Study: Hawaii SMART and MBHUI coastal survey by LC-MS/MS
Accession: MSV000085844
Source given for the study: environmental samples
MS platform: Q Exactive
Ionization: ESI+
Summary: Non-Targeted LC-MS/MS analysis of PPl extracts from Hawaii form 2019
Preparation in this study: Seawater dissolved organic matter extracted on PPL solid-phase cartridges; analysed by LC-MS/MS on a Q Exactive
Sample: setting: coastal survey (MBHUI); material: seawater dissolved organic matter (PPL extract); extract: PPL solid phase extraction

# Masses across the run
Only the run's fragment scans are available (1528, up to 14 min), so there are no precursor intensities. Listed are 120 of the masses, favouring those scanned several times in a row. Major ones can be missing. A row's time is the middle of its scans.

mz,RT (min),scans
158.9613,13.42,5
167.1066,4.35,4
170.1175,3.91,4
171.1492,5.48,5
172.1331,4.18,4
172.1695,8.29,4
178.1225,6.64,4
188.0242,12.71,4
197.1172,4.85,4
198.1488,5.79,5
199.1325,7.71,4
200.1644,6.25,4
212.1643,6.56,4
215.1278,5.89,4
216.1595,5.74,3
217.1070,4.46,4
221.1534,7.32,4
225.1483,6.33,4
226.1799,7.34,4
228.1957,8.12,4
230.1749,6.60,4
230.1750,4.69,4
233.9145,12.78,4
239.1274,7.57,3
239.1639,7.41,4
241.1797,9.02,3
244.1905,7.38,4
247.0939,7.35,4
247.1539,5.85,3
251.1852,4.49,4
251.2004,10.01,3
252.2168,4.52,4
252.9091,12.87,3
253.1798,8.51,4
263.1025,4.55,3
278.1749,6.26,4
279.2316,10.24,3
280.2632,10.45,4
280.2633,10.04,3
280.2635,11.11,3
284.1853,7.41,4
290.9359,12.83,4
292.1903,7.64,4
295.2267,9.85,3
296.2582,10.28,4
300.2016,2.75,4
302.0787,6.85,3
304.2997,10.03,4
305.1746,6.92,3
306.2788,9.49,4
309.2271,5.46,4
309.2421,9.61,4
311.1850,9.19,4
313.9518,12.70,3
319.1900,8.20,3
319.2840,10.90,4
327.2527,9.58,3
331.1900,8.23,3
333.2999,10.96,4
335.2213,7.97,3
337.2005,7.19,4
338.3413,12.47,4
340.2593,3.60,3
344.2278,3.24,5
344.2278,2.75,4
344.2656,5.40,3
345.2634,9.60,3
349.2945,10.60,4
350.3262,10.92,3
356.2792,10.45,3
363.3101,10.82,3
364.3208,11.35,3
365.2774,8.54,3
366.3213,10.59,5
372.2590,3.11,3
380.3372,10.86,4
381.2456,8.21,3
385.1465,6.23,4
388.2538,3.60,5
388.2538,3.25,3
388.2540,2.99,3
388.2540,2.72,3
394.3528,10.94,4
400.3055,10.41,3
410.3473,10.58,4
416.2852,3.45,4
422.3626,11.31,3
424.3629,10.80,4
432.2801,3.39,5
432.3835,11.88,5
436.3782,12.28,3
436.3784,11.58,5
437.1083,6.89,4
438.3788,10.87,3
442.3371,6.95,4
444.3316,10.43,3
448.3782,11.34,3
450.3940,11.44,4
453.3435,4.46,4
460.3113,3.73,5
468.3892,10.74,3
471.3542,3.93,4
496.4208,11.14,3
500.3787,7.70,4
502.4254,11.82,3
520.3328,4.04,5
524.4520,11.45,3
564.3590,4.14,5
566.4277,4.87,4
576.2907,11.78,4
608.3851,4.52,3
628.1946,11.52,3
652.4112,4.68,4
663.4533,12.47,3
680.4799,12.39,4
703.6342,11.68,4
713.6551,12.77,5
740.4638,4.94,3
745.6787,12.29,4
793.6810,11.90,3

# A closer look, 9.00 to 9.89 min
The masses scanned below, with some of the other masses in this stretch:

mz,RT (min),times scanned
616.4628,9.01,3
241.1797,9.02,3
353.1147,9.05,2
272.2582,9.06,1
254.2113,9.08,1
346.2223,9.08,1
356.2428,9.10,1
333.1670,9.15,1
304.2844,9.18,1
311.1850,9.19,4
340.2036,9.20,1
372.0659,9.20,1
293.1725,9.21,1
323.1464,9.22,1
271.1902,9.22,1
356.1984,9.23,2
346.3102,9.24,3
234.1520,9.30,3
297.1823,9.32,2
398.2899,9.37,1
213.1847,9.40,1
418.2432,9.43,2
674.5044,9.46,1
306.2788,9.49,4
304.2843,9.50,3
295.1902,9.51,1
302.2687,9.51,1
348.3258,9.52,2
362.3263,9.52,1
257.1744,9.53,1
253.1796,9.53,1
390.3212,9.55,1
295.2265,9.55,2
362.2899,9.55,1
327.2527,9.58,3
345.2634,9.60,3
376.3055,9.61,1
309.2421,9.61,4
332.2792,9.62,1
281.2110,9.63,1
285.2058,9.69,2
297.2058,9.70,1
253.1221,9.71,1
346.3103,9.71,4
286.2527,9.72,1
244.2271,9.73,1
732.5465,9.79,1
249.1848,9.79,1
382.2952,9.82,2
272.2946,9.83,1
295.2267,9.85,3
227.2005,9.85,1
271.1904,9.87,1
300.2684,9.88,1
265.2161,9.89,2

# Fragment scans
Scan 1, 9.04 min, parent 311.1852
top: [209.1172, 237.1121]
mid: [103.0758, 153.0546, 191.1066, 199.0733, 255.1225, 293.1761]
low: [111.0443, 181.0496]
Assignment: Ion C17H27O5+, likely [M+H]+ of C17H26O5; structure open.
Fragment ions: m/z 103.0758 C5H11O2+; m/z 111.0443 C6H7O2+; m/z 153.0546 C8H9O3+; m/z 181.0496 C9H9O4+; m/z 191.1066 C12H15O2+; m/z 209.1172 C12H17O3+; m/z 237.1121 C13H17O4+ (loss of C4H10O); m/z 255.1225 C13H19O5+ (loss of C4H8); m/z 293.1761 C17H25O4+ (loss of H2O)

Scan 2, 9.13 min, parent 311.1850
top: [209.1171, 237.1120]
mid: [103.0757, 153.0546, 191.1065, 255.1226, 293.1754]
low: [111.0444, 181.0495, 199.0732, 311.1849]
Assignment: Ion C17H27O5+, likely [M+H]+ of C17H26O5; structure open.
Fragment ions: m/z 103.0757 C5H11O2+; m/z 111.0444 C6H7O2+; m/z 153.0546 C8H9O3+; m/z 181.0495 C9H9O4+; m/z 191.1065 C12H15O2+; m/z 209.1171 C12H17O3+; m/z 237.1120 C13H17O4+ (loss of C4H10O); m/z 255.1226 C13H19O5+ (loss of C4H8); m/z 293.1754 C17H25O4+ (loss of H2O); m/z 311.1849 precursor

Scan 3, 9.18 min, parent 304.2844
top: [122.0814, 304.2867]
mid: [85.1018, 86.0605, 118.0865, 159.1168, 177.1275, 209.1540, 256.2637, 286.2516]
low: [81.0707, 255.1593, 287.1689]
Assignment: Ion C17H38NO3+, likely [M+H]+ of C17H37NO3; structure open.
Fragment ions: m/z 81.0707 C6H9+; m/z 85.1018 C6H13+; m/z 86.0605 C4H8NO+; m/z 118.0865 C5H12NO2+; m/z 122.0814 C4H12NO3+; m/z 256.2637 C16H34NO+ (loss of CH4O2); m/z 304.2867 precursor
Ranked candidates for C17H37NO3 [M+H]+: N,N-bis(2-hydroxyethyl)tridecan-1-amine oxide, CCCCCCCCCCCCC[N+]([O-])(CCO)CCO (0.46); other (0.54)

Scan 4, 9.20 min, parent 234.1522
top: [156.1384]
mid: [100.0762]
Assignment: Ion formula probably C11H24NO2S+.
Fragment ions: m/z 100.0762 C5H10NO+; m/z 156.1384 C9H18NO+ (loss of C2H6OS)

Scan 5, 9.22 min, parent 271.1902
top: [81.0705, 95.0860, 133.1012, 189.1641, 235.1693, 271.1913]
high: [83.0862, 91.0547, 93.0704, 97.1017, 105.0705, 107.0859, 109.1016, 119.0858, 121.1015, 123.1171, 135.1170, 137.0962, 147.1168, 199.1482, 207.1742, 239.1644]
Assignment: Ion formula C15H27O4+; adduct and structure open.
Fragment ions: m/z 81.0705 C6H9+; m/z 83.0862 C6H11+; m/z 91.0547 C7H7+; m/z 93.0704 C7H9+; m/z 95.0860 C7H11+; m/z 97.1017 C7H13+; m/z 105.0705 C8H9+; m/z 107.0859 C8H11+; m/z 109.1016 C8H13+; m/z 119.0858 C9H11+; m/z 123.1171 C9H15+; m/z 133.1012 C10H13+; m/z 135.1170 C10H15+; m/z 137.0962 C9H13O+; m/z 147.1168 C11H15+; m/z 189.1641 C14H21+; m/z 199.1482 C15H19+; m/z 207.1742 C14H23O+ (loss of CH2O2 + H2O); m/z 235.1693 C15H23O2+ (loss of 2 H2O); m/z 239.1644 C14H23O3+ (loss of CH4O); m/z 271.1913 precursor

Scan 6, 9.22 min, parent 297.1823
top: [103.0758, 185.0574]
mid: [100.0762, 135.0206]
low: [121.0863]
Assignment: Low-mass fragments fit 103.0758 C5H11O2+, 100.0762 C5H10NO+. Candidate ion formulas, none certain: C13H30O5P+, score 0.15.

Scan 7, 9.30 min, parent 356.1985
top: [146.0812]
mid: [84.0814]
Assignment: Low-mass fragments fit 146.0812 C6H12NO3+, 84.0814 C5H10N+. Candidate ion formulas, none certain: C18H31NO4P+, score 0.23.

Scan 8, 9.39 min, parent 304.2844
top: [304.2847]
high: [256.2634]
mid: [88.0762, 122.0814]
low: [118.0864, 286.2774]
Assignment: Ion formula C17H38NO3+; adduct and structure open.
Fragment ions: m/z 88.0762 C4H10NO+; m/z 118.0864 C5H12NO2+; m/z 122.0814 C4H12NO3+; m/z 256.2634 C16H34NO+ (loss of CH4O2); m/z 304.2847 precursor

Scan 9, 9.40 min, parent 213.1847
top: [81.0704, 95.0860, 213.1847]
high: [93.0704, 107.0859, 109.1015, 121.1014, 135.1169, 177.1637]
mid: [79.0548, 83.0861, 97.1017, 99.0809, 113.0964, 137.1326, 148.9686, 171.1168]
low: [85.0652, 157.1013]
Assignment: Ion C13H25O2+, likely [M+H]+ of C13H24O2; structure open.
Fragment ions: m/z 79.0548 C6H7+; m/z 81.0704 C6H9+; m/z 83.0861 C6H11+; m/z 85.0652 C5H9O+; m/z 93.0704 C7H9+; m/z 95.0860 C7H11+; m/z 97.1017 C7H13+; m/z 99.0809 C6H11O+; m/z 107.0859 C8H11+; m/z 109.1015 C8H13+; m/z 113.0964 C7H13O+; m/z 135.1169 C10H15+; m/z 137.1326 C10H17+ (loss of C3H8O2); m/z 177.1637 C13H21+ (loss of 2 H2O); m/z 213.1847 precursor

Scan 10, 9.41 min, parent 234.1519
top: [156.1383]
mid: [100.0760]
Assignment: Ion formula probably C11H24NO2S+.
Fragment ions: m/z 100.0760 C5H10NO+; m/z 156.1383 C9H18NO+ (loss of C2H6OS)

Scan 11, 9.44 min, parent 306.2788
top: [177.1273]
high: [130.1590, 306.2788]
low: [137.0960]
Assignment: Ion C20H36NO+, likely [M+H]+ of C20H35NO; structure open.
Fragment ions: m/z 130.1590 C8H20N+; m/z 137.0960 C9H13O+; m/z 177.1273 C12H17O+; m/z 306.2788 precursor
Ranked candidates for C20H35NO [M+H]+: 2-tert-butyl-6-[(dibutylamino)methyl]-4-methylphenol, CCCCN(CCCC)Cc1cc(C)cc(C(C)(C)C)c1O (0.34); 2-tert-butyl-4-[(dibutylamino)methyl]-6-methylphenol, CCCCN(CCCC)Cc1cc(C)c(O)c(C(C)(C)C)c1 (0.04); other (0.62)

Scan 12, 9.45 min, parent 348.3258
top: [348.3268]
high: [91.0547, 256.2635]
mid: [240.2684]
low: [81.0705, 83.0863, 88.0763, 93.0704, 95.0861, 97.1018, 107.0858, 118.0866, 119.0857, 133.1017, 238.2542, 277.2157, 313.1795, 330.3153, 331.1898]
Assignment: Ion formula C23H42NO+; adduct and structure open.
Fragment ions: m/z 81.0705 C6H9+; m/z 83.0863 C6H11+; m/z 88.0763 C4H10NO+; m/z 91.0547 C7H7+; m/z 93.0704 C7H9+; m/z 95.0861 C7H11+; m/z 97.1018 C7H13+; m/z 107.0858 C8H11+; m/z 119.0857 C9H11+; m/z 133.1017 C10H13+; m/z 238.2542 C16H32N+; m/z 240.2684 C16H34N+; m/z 256.2635 C16H34NO+ (loss of C7H8); m/z 330.3153 C23H40N+ (loss of H2O); m/z 348.3268 precursor

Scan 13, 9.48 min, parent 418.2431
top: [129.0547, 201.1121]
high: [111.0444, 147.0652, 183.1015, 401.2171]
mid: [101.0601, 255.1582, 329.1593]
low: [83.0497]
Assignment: Ion formula C20H36NO8+; adduct and structure open.
Fragment ions: m/z 83.0497 C5H7O+; m/z 101.0601 C5H9O2+; m/z 111.0444 C6H7O2+; m/z 129.0547 C6H9O3+; m/z 147.0652 C6H11O4+; m/z 183.1015 C10H15O3+; m/z 201.1121 C10H17O4+; m/z 329.1593 C16H25O7+ (loss of C4H11NO); m/z 401.2171 C20H33O8+ (loss of NH3)

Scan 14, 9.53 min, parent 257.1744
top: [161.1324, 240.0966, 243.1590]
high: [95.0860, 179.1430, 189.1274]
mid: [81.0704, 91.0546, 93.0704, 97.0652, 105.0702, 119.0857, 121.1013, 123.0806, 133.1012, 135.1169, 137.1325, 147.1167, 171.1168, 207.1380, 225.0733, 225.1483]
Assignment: A weak lead: FA 13:2;O2 methyl ester, C14H24O4, [M+H]+.
Fragment ions: m/z 81.0704 C6H9+; m/z 91.0546 C7H7+; m/z 93.0704 C7H9+; m/z 95.0860 C7H11+; m/z 97.0652 C6H9O+; m/z 105.0702 C8H9+; m/z 119.0857 C9H11+; m/z 123.0806 C8H11O+; m/z 133.1012 C10H13+; m/z 135.1169 C10H15+; m/z 137.1325 C10H17+; m/z 147.1167 C11H15+; m/z 161.1324 C12H17+; m/z 171.1168 C13H15+; m/z 179.1430 C12H19O+ (loss of C2H6O3); m/z 189.1274 C13H17O+; m/z 207.1380 C13H19O2+; m/z 225.1483 C13H21O3+ (loss of CH4O); m/z 243.1590 C13H23O4+ (loss of CH2)

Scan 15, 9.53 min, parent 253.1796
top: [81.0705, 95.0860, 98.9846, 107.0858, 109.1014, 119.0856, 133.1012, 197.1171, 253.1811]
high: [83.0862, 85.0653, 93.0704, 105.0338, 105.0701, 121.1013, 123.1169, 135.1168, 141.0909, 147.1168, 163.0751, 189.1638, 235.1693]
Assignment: Ion formula C15H25O3+; adduct and structure open.
Fragment ions: m/z 81.0705 C6H9+; m/z 83.0862 C6H11+; m/z 85.0653 C5H9O+; m/z 93.0704 C7H9+; m/z 95.0860 C7H11+; m/z 105.0338 C7H5O+; m/z 105.0701 C8H9+; m/z 107.0858 C8H11+; m/z 109.1014 C8H13+; m/z 119.0856 C9H11+; m/z 123.1169 C9H15+; m/z 133.1012 C10H13+; m/z 135.1168 C10H15+; m/z 141.0909 C8H13O2+; m/z 147.1168 C11H15+; m/z 189.1638 C14H21+ (loss of CH2O2 + H2O); m/z 197.1171 C11H17O3+ (loss of C4H8); m/z 235.1693 C15H23O2+ (loss of H2O); m/z 253.1811 precursor

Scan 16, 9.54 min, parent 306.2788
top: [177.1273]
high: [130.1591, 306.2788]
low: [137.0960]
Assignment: Ion C20H36NO+, likely [M+H]+ of C20H35NO; structure open. Likely class: Benzene and substituted derivatives.
Fragment ions: m/z 130.1591 C8H20N+; m/z 137.0960 C9H13O+; m/z 177.1273 C12H17O+; m/z 306.2788 precursor
Ranked candidates for C20H35NO [M+H]+: 2-tert-butyl-6-[(dibutylamino)methyl]-4-methylphenol, CCCCN(CCCC)Cc1cc(C)cc(C(C)(C)C)c1O (0.34); 2-tert-butyl-4-[(dibutylamino)methyl]-6-methylphenol, CCCCN(CCCC)Cc1cc(C)c(O)c(C(C)(C)C)c1 (0.04); other (0.62)

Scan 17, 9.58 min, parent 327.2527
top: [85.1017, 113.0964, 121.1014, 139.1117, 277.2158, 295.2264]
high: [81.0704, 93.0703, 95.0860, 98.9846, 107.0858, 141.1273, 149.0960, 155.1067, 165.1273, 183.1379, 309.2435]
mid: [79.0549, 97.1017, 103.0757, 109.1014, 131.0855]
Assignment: Ion C19H35O4+, likely [M+H]+ of C19H34O4; structure open.
Fragment ions: m/z 79.0549 C6H7+; m/z 81.0704 C6H9+; m/z 85.1017 C6H13+; m/z 93.0703 C7H9+; m/z 95.0860 C7H11+; m/z 97.1017 C7H13+; m/z 103.0757 C5H11O2+; m/z 107.0858 C8H11+; m/z 109.1014 C8H13+; m/z 113.0964 C7H13O+; m/z 131.0855 C10H11+; m/z 139.1117 C9H15O+; m/z 141.1273 C9H17O+; m/z 149.0960 C10H13O+; m/z 155.1067 C9H15O2+; m/z 165.1273 C11H17O+; m/z 183.1379 C11H19O2+; m/z 277.2158 C18H29O2+; m/z 295.2264 C18H31O3+ (loss of CH4O); m/z 309.2435 C19H33O3+ (loss of H2O)

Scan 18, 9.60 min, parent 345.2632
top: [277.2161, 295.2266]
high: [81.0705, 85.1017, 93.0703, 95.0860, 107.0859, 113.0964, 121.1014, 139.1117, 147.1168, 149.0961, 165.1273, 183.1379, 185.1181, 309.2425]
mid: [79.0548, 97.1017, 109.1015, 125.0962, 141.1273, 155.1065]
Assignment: A weak lead: FA 18:1;O3 methyl ester, C19H36O5, [M+H]+.
Fragment ions: m/z 79.0548 C6H7+; m/z 81.0705 C6H9+; m/z 85.1017 C6H13+; m/z 93.0703 C7H9+; m/z 95.0860 C7H11+; m/z 97.1017 C7H13+; m/z 107.0859 C8H11+; m/z 109.1015 C8H13+; m/z 113.0964 C7H13O+; m/z 125.0962 C8H13O+; m/z 139.1117 C9H15O+; m/z 141.1273 C9H17O+; m/z 147.1168 C11H15+; m/z 149.0961 C10H13O+; m/z 155.1065 C9H15O2+; m/z 165.1273 C11H17O+; m/z 183.1379 C11H19O2+; m/z 185.1181 C10H17O3+; m/z 277.2161 C18H29O2+; m/z 295.2266 C18H31O3+; m/z 309.2425 C19H33O3+ (loss of 2 H2O)

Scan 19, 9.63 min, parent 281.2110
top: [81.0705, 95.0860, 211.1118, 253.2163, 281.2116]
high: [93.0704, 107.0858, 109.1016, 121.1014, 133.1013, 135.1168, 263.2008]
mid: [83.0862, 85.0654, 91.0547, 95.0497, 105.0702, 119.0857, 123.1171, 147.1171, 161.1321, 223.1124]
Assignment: Ion formula C17H29O3+; adduct and structure open.
Fragment ions: m/z 81.0705 C6H9+; m/z 83.0862 C6H11+; m/z 85.0654 C5H9O+; m/z 91.0547 C7H7+; m/z 93.0704 C7H9+; m/z 95.0497 C6H7O+; m/z 95.0860 C7H11+; m/z 105.0702 C8H9+; m/z 107.0858 C8H11+; m/z 109.1016 C8H13+; m/z 119.0857 C9H11+; m/z 123.1171 C9H15+; m/z 133.1013 C10H13+; m/z 135.1168 C10H15+; m/z 147.1171 C11H15+; m/z 161.1321 C12H17+; m/z 253.2163 C16H29O2+ (loss of CO); m/z 263.2008 C17H27O2+ (loss of H2O); m/z 281.2116 precursor

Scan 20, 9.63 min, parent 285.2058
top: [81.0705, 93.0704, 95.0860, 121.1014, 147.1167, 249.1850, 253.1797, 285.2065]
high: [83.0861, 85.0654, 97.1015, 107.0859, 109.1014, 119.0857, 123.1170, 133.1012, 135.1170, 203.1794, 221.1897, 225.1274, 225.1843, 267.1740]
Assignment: Ion formula C16H29O4+; adduct and structure open.
Fragment ions: m/z 81.0705 C6H9+; m/z 83.0861 C6H11+; m/z 85.0654 C5H9O+; m/z 93.0704 C7H9+; m/z 95.0860 C7H11+; m/z 97.1015 C7H13+; m/z 107.0859 C8H11+; m/z 109.1014 C8H13+; m/z 119.0857 C9H11+; m/z 123.1170 C9H15+; m/z 133.1012 C10H13+; m/z 135.1170 C10H15+; m/z 147.1167 C11H15+; m/z 203.1794 C15H23+; m/z 221.1897 C15H25O+ (loss of CH2O2 + H2O); m/z 249.1850 C16H25O2+ (loss of 2 H2O); m/z 253.1797 C15H25O3+ (loss of CH4O); m/z 285.2065 precursor

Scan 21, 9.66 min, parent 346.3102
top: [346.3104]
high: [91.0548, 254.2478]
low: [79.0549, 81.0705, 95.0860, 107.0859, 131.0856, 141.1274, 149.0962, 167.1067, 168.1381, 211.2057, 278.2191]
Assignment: Ion C23H40NO+, likely [M]+ of C23H40NO; structure open.
Fragment ions: m/z 79.0549 C6H7+; m/z 81.0705 C6H9+; m/z 91.0548 C7H7+; m/z 95.0860 C7H11+; m/z 107.0859 C8H11+; m/z 131.0856 C10H11+; m/z 141.1274 C9H17O+; m/z 149.0962 C10H13O+; m/z 168.1381 C10H18NO+; m/z 211.2057 C14H27O+; m/z 254.2478 C16H32NO+ (loss of C7H8); m/z 346.3104 precursor
Ranked candidates for C23H40NO [M]+: CC(=O)CCCCCCCCCCCC[N+](C)(C)Cc1ccccc1 (0.06); CCCCCCCCCCCC(=O)CC[N+](C)(C)Cc1ccccc1 (in silico) (0.04); CCCCCCCCC(=O)CCCCC[N+](C)(C)Cc1ccccc1 (in silico) (0.03); other (0.87)

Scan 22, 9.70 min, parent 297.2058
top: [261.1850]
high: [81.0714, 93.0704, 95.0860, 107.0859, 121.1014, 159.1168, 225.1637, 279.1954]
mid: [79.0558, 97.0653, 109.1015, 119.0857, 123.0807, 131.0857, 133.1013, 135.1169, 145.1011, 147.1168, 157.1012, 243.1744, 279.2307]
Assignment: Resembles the [M+H-H2O]+ spectrum of FA 18:2;O3 (m/z 311.2217); the precursor differs by -CH2. Ion formula C17H29O4+. Treat the relationship as a lead only.
Fragment ions: m/z 93.0704 C7H9+; m/z 95.0860 C7H11+; m/z 97.0653 C6H9O+; m/z 107.0859 C8H11+; m/z 109.1015 C8H13+; m/z 119.0857 C9H11+; m/z 123.0807 C8H11O+; m/z 131.0857 C10H11+; m/z 133.1013 C10H13+; m/z 135.1169 C10H15+; m/z 145.1011 C11H13+; m/z 147.1168 C11H15+; m/z 157.1012 C12H13+; m/z 159.1168 C12H15+; m/z 225.1637 C17H21+; m/z 243.1744 C17H23O+ (loss of 3 H2O); m/z 261.1850 C17H25O2+ (loss of 2 H2O); m/z 279.1954 C17H27O3+ (loss of H2O)

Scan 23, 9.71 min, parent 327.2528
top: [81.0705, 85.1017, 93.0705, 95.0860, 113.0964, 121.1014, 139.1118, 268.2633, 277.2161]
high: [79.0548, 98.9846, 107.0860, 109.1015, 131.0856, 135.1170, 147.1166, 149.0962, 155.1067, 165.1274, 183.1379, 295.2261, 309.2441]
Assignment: Appears at about the same time as scan 18, and the two masses fit one molecule, C19H36O5, as [M+H]+ there and [M+H-H2O]+ here. That would make the ion C19H35O4+.
Fragment ions: m/z 79.0548 C6H7+; m/z 81.0705 C6H9+; m/z 85.1017 C6H13+; m/z 93.0705 C7H9+; m/z 95.0860 C7H11+; m/z 107.0860 C8H11+; m/z 109.1015 C8H13+; m/z 113.0964 C7H13O+; m/z 131.0856 C10H11+; m/z 135.1170 C10H15+; m/z 139.1118 C9H15O+; m/z 147.1166 C11H15+; m/z 149.0962 C10H13O+; m/z 155.1067 C9H15O2+; m/z 165.1274 C11H17O+; m/z 183.1379 C11H19O2+; m/z 277.2161 C18H29O2+; m/z 309.2441 C19H33O3+ (loss of H2O)

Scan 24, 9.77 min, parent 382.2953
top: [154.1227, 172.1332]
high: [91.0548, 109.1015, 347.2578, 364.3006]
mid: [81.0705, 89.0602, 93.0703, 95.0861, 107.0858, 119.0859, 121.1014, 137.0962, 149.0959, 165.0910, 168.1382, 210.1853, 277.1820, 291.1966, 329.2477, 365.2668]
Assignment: Ion formula C22H40NO4+; adduct and structure open.
Fragment ions: m/z 81.0705 C6H9+; m/z 91.0548 C7H7+; m/z 93.0703 C7H9+; m/z 95.0861 C7H11+; m/z 107.0858 C8H11+; m/z 109.1015 C8H13+; m/z 119.0859 C9H11+; m/z 137.0962 C9H13O+; m/z 149.0959 C10H13O+; m/z 154.1227 C9H16NO+; m/z 165.0910 C10H13O2+; m/z 168.1382 C10H18NO+; m/z 172.1332 C9H18NO2+; m/z 210.1853 C13H24NO+; m/z 329.2477 C22H33O2+ (loss of 2 H2O + NH3); m/z 347.2578 C22H35O3+ (loss of H2O + NH3)

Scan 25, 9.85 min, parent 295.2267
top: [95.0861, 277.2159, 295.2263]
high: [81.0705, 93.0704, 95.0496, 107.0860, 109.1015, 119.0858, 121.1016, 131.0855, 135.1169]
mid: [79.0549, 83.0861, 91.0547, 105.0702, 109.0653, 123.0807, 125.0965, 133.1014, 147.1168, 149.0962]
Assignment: Ion formula C18H31O3+; adduct and structure open.
Fragment ions: m/z 79.0549 C6H7+; m/z 81.0705 C6H9+; m/z 83.0861 C6H11+; m/z 91.0547 C7H7+; m/z 93.0704 C7H9+; m/z 95.0496 C6H7O+; m/z 95.0861 C7H11+; m/z 105.0702 C8H9+; m/z 107.0860 C8H11+; m/z 109.0653 C7H9O+; m/z 109.1015 C8H13+; m/z 119.0858 C9H11+; m/z 123.0807 C8H11O+; m/z 125.0965 C8H13O+; m/z 131.0855 C10H11+; m/z 133.1014 C10H13+; m/z 135.1169 C10H15+; m/z 147.1168 C11H15+; m/z 149.0962 C10H13O+; m/z 277.2159 C18H29O2+ (loss of H2O); m/z 295.2263 precursor

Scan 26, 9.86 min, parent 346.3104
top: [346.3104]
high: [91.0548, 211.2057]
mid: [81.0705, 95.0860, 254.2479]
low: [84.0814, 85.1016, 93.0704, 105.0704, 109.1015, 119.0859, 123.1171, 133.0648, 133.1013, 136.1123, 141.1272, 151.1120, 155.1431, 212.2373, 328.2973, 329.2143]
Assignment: Ion formula C23H40NO+; adduct and structure open. Likely class: Benzene and substituted derivatives.
Fragment ions: m/z 81.0705 C6H9+; m/z 84.0814 C5H10N+; m/z 85.1016 C6H13+; m/z 91.0548 C7H7+; m/z 93.0704 C7H9+; m/z 95.0860 C7H11+; m/z 105.0704 C8H9+; m/z 109.1015 C8H13+; m/z 119.0859 C9H11+; m/z 123.1171 C9H15+; m/z 133.0648 C9H9O+; m/z 133.1013 C10H13+; m/z 136.1123 C9H14N+; m/z 141.1272 C9H17O+; m/z 151.1120 C10H15O+; m/z 155.1431 C10H19O+; m/z 211.2057 C14H27O+; m/z 212.2373 C14H30N+; m/z 254.2479 C16H32NO+ (loss of C7H8); m/z 346.3104 precursor
Ranked candidates for C23H40NO [M]+: CCCCCCCCCC(=O)CCCC[N+](C)(C)Cc1ccccc1 (in silico) (0.12); other (0.88)

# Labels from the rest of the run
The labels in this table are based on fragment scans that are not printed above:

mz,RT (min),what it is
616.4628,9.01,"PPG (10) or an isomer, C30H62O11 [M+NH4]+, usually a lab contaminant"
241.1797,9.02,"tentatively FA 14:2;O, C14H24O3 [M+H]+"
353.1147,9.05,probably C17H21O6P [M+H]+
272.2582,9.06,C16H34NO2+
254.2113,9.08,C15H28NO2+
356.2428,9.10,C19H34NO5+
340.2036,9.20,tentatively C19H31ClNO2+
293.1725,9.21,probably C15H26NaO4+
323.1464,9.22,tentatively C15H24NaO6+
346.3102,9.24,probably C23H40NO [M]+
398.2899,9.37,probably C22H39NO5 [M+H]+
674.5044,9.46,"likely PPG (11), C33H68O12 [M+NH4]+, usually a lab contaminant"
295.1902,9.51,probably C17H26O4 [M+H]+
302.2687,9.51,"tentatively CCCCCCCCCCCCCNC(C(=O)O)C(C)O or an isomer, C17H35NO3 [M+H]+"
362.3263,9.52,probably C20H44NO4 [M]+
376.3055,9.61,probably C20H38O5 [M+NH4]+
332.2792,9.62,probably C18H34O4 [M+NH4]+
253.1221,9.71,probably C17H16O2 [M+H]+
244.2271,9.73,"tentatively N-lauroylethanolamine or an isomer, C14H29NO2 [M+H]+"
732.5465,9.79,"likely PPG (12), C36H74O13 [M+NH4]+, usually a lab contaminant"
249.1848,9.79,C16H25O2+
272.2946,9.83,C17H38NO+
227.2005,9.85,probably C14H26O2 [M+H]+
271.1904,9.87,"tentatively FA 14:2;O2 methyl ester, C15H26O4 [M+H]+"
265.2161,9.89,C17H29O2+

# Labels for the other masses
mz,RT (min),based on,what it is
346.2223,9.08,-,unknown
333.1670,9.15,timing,probably [M+Na]+ of the molecule that gives 311.1850 (C17H26O5)
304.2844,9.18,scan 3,probably C17H37NO3 [M+H]+
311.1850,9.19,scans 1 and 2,probably C17H26O5 [M+H]+
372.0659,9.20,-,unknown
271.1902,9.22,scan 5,C15H27O4+
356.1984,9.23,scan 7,unknown
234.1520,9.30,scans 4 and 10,tentatively C11H24NO2S+
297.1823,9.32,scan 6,unknown
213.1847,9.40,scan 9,probably C13H24O2 [M+H]+
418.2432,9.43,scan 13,C20H36NO8+
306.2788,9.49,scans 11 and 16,probably C20H35NO [M+H]+
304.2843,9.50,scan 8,C17H38NO3+
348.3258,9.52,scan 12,C23H42NO+
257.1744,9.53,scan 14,"tentatively FA 13:2;O2 methyl ester, C14H24O4 [M+H]+"
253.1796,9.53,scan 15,C15H25O3+
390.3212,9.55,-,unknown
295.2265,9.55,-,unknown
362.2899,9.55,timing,probably [M+NH4]+ of the molecule that gives 345.2634 (tentatively FA 18:1;O3 methyl ester)
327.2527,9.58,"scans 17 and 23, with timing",probably [M+H-H2O]+ of the molecule that gives 345.2634 (tentatively FA 18:1;O3 methyl ester)
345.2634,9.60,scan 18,"tentatively FA 18:1;O3 methyl ester, C19H36O5 [M+H]+"
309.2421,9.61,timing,probably [M+H-2H2O]+ of the molecule that gives 345.2634 (tentatively FA 18:1;O3 methyl ester)
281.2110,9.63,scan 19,C17H29O3+
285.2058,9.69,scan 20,C16H29O4+
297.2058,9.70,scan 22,C17H29O4+
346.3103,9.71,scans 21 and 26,probably C23H40NO [M]+
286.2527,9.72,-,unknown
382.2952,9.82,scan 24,C22H40NO4+
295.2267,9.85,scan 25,C18H31O3+
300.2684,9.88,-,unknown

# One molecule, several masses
- At 9.19 min, 2 masses probably come from one molecule, C17H26O5: 311.1850 [M+H]+ and 333.1670 [M+Na]+.
- At 9.60 min, 4 masses probably come from one molecule, tentatively FA 18:1;O3 methyl ester (C19H36O5): 345.2634 [M+H]+, 362.2899 [M+NH4]+, 327.2527 [M+H-H2O]+ and 309.2421 [M+H-2H2O]+.